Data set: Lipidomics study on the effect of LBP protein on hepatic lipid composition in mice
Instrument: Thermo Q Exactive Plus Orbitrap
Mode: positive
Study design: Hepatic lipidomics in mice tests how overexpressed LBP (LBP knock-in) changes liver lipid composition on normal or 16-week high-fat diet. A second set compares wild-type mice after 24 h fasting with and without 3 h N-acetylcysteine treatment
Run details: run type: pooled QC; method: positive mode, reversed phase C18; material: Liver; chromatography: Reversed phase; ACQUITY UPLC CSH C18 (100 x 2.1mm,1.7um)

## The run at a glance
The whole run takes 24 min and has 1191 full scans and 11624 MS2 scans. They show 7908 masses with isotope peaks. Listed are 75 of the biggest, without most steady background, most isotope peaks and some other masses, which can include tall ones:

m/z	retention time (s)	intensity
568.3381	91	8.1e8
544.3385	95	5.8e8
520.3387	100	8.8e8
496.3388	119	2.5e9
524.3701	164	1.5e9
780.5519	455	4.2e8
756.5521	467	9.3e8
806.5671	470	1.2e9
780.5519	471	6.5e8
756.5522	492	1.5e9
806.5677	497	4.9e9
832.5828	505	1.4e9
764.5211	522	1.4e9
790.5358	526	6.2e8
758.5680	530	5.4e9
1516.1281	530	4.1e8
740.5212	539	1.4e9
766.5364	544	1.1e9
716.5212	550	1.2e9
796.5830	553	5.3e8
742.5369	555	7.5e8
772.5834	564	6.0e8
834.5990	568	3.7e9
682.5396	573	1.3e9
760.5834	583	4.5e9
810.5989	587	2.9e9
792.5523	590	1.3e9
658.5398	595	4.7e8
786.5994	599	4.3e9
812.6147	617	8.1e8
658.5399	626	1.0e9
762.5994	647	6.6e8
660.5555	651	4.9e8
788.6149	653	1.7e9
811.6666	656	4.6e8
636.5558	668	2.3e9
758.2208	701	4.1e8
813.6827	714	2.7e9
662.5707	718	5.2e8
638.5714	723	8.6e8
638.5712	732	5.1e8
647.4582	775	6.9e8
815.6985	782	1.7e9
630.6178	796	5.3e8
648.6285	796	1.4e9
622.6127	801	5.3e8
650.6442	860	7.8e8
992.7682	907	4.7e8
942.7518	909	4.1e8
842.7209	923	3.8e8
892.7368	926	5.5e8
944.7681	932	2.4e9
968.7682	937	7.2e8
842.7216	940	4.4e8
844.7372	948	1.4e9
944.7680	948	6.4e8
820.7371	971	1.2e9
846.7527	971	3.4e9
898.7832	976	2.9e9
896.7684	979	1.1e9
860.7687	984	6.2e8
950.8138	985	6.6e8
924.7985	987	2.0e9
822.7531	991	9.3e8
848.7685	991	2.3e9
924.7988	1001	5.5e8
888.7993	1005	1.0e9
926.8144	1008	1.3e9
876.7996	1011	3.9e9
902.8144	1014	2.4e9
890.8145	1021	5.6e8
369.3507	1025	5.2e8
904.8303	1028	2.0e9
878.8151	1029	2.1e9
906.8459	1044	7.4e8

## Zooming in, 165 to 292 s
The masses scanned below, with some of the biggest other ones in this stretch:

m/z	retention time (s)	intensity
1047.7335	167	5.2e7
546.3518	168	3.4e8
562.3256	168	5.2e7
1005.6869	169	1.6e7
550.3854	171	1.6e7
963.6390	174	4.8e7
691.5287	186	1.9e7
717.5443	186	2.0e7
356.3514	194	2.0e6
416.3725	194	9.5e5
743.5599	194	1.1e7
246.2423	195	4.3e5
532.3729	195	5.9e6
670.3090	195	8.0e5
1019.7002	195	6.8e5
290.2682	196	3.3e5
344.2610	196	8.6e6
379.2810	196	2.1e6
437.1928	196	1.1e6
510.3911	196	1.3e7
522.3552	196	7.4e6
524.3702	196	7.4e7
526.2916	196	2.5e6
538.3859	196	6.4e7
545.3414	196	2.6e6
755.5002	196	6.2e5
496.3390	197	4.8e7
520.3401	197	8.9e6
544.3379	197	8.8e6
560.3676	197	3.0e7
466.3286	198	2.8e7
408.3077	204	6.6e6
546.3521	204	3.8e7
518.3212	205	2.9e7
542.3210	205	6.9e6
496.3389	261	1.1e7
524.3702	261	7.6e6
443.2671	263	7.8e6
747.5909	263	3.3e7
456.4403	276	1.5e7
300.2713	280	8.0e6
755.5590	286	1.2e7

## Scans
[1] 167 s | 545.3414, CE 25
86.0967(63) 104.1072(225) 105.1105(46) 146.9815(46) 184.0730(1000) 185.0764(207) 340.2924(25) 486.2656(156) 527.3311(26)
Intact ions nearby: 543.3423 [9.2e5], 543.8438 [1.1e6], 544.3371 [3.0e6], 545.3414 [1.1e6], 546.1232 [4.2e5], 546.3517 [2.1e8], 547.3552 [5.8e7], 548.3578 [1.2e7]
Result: Tentatively the lipid LPC 20:4 (C28H50NO7P, [M+H]+). What was isolated is the M+1 isotope of that ion. Confidence 0.68.

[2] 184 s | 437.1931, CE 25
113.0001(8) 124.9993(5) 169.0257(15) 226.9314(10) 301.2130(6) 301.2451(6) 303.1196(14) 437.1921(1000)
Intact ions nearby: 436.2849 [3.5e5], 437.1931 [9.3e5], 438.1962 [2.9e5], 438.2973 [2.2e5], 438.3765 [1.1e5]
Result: Ion formula probably C24H30NaO6+. A better scan would help confirm this.

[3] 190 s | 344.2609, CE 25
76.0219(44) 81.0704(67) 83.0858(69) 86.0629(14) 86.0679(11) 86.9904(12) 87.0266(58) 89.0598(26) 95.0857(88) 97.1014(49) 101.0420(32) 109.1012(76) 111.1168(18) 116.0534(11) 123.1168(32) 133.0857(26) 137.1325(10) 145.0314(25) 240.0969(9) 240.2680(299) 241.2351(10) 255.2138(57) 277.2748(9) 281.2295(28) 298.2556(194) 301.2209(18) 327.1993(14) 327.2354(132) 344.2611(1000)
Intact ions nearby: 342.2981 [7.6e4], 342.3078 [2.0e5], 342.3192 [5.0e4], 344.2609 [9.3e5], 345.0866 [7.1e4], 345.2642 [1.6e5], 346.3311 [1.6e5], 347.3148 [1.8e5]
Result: Likely formula C19H37NO2S ([M+H]+, ion C19H38NO2S+). Confidence 0.93. Class: Carboxylic acids and derivatives.
Annotated peaks:
  76.0219 C2H6NS+
  81.0704 C6H9+
  83.0858 C6H11+
  87.0266 C4H7S+
  95.0857 C7H11+
  97.1014 C7H13+
  101.0420 C5H9S+
  109.1012 C8H13+
  111.1168 C8H15+
  123.1168 C9H15+
  145.0314 C6H9O2S+ (C13H29N lost)
  255.2138 C16H31S+ (C3H7NO2 lost)
  281.2295 C18H33S+ (CH5NO2 lost)
  301.2209 C17H33O2S+ (C2H5N lost)
  327.2354 C19H35O2S+ (NH3 lost)
  344.2611 precursor
Possible structures for C19H37NO2S [M+H]+ (probability):
  0.21 CCCCCCCCCCCCCCCC1NC(C(=O)O)CS1 (in silico)
  0.79 none of these

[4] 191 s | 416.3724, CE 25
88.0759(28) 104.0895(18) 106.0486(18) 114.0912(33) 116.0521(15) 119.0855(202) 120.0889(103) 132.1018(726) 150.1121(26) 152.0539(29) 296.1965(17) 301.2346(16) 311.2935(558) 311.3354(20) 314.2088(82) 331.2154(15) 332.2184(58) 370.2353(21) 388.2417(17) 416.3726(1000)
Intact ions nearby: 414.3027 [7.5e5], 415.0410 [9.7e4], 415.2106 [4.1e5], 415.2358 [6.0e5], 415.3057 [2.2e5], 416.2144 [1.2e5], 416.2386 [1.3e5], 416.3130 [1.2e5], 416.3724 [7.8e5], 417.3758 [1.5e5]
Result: Tentatively CCCCCCCCCCCCCCCCCC(=O)OCCN(CCO)CCO or a related isomer (C24H49NO4, [M+H]+). A better scan would help confirm this. Confidence 0.62.
Annotated peaks:
  114.0912 C6H12NO+
  119.0855 C9H11+
  132.1018 C6H14NO2+
  416.3726 precursor

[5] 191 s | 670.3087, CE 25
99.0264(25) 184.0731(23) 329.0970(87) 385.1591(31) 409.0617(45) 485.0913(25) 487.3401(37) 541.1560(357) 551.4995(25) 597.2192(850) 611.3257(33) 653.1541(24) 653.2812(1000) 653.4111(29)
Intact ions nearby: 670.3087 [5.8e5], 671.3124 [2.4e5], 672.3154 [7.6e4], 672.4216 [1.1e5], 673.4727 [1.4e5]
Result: Unassigned.

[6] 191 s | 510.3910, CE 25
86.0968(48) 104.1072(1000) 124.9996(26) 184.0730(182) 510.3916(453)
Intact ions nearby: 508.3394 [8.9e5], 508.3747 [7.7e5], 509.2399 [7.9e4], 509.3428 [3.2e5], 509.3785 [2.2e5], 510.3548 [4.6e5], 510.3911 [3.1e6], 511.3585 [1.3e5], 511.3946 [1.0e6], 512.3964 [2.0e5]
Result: Likely the lipid LPC O-18:0 (C26H56NO6P, [M+H]+). Confidence 0.76.
Annotated peaks:
  86.0968 C5H12N+
  104.1072 C5H14NO+
  184.0730 C5H15NO4P+
  510.3916 precursor

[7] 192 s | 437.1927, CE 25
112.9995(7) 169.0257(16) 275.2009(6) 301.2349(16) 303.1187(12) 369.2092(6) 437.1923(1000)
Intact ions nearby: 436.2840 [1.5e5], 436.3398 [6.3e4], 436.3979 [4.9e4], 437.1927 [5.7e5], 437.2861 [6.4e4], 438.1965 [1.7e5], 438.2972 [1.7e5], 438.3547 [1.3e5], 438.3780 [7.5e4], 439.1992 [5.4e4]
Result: Ion formula probably C24H30NaO6+. A better scan would help confirm this.

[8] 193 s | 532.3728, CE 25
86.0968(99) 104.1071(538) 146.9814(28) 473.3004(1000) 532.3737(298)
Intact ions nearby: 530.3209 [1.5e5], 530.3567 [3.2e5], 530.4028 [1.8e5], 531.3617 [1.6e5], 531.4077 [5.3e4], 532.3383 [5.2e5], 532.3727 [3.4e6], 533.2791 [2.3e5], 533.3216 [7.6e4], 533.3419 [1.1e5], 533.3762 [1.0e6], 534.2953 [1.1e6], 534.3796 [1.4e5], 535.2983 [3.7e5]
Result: Appears at about the same time as scan 6, and together they fit one molecule, C26H56NO6P, as [M+H]+ there and [M+Na]+ here. Likely the lipid PC O-18:0 (C26H56NO6P, [M+Na]+). Confidence 0.74.
Annotated peaks:
  86.0968 C5H12N+
  104.1071 C5H14NO+
  473.3004 C23H47NaO6P+ (C3H9N lost)
  532.3737 precursor

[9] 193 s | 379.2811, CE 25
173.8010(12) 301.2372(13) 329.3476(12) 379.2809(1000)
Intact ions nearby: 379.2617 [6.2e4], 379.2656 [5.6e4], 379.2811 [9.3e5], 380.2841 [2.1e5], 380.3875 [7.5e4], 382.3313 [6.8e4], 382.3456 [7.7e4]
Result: Ion formula probably C21H40NaO4+.

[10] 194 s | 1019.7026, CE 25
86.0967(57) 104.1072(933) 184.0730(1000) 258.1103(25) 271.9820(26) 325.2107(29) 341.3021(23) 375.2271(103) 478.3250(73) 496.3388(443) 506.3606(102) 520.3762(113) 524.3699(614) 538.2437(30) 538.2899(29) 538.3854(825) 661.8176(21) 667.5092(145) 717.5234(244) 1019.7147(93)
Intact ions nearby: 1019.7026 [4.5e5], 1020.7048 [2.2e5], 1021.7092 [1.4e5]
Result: By mass alone: 104.1072 C5H14NO+, 86.0967 C5H12N+. Possible markers: 104.1072 (choline).

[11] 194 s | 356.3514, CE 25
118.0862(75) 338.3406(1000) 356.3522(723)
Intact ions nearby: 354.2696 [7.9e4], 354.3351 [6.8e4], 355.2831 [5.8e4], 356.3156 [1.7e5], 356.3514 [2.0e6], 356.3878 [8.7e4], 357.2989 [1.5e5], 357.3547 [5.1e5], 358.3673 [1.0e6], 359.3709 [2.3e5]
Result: Ion formula probably C22H46NO2+.

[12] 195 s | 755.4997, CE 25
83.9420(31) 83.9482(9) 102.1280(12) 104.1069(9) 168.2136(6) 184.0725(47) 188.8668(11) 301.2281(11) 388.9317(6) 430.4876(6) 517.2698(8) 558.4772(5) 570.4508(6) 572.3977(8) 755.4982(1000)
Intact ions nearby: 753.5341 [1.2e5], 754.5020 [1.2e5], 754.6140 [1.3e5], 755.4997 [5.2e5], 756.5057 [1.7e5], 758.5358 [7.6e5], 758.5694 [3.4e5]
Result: By mass alone: 104.1069 C5H14NO+, 102.1280 C6H16N+. Possible markers: 104.1069 (choline).

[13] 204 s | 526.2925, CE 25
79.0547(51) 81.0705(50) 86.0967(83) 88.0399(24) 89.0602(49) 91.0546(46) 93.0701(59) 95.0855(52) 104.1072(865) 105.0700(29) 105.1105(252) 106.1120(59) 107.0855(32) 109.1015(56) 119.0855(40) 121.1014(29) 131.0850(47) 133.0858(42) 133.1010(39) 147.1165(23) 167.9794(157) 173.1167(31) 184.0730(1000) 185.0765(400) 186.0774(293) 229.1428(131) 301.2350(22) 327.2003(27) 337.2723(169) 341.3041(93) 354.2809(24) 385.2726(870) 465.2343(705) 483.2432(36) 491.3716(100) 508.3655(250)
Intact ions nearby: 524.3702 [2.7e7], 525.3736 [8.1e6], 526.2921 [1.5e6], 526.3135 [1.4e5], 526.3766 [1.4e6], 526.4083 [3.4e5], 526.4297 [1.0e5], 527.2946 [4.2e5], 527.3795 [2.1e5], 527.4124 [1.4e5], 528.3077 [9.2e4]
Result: By mass alone: 109.1015 C8H13+, 104.1072 C5H14NO+, 95.0855 C7H11+, 93.0701 C7H9+, 86.0967 C5H12N+, 81.0705 C6H9+, 79.0547 C6H7+. Possible markers: 104.1072 (choline). The spectrum may be mixed.

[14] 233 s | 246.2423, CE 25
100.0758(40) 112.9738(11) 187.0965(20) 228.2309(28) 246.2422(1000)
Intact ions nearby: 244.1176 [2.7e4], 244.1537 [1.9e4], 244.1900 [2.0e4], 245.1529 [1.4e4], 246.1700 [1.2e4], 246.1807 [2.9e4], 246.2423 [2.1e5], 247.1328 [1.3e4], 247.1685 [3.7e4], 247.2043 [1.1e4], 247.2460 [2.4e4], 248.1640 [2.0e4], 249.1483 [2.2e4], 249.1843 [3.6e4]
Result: Composition C14H32NO2+; not identified further. A better scan would help confirm this.

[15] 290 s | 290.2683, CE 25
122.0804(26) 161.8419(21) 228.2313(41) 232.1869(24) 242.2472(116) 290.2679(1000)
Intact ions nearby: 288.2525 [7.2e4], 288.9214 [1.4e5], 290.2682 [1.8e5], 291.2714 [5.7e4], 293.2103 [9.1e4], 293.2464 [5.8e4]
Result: Ion formula probably C16H36NO3+.

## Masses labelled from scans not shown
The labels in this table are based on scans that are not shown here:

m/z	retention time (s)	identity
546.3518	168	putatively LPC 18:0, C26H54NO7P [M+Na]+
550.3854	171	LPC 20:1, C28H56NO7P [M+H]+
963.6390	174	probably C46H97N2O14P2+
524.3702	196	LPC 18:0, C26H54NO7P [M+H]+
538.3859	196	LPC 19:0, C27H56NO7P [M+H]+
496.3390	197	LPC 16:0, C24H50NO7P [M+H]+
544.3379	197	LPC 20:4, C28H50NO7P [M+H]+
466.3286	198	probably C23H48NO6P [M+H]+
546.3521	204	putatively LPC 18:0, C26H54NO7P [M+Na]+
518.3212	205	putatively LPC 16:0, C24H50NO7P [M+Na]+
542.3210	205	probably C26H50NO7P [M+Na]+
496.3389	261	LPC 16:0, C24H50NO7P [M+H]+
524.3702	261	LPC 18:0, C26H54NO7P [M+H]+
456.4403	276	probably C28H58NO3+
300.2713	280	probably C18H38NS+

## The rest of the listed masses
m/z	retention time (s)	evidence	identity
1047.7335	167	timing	probably [2M+H]+ of the molecule that gives 546.3518 (putatively LPC 18:0)
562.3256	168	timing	probably [M+K]+ of the molecule that gives 546.3518 (putatively LPC 18:0)
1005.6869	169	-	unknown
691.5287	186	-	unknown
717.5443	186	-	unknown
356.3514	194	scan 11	tentatively C22H46NO2+
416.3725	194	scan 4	tentatively CCCCCCCCCCCCCCCCCC(=O)OCCN(CCO)CCO or an isomer, C24H49NO4 [M+H]+, usually a lab contaminant
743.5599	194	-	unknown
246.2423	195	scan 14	probably C14H32NO2+
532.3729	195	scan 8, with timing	probably [M+Na]+ of the molecule that gives 510.3911 (likely LPC O-18:0)
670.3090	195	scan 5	unknown
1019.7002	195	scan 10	unknown
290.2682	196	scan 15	tentatively C16H36NO3+
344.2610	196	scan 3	probably C19H37NO2S [M+H]+
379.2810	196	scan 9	tentatively C21H40NaO4+
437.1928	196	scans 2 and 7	tentatively C24H30NaO6+
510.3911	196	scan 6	likely LPC O-18:0, C26H56NO6P [M+H]+
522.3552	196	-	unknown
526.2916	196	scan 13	unknown
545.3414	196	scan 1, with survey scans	probably an isotope peak of 544.3379
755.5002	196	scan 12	unknown
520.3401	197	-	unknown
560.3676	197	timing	probably [M+Na]+ of the molecule that gives 538.3859 (LPC 19:0)
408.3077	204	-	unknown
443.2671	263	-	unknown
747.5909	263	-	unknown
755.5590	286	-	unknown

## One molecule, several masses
- At 168 s, 3 masses probably come from one molecule, putatively LPC 18:0 (C26H54NO7P): 546.3518 [M+Na]+, 562.3256 [M+K]+ and 1047.7335 [2M+H]+.
- At 196 s, 2 masses probably come from one molecule, likely LPC O-18:0 (C26H56NO6P): 510.3911 [M+H]+ and 532.3729 [M+Na]+.
- At 196 s, 2 masses probably come from one molecule, LPC 19:0 (C27H56NO7P): 538.3859 [M+H]+ and 560.3676 [M+Na]+.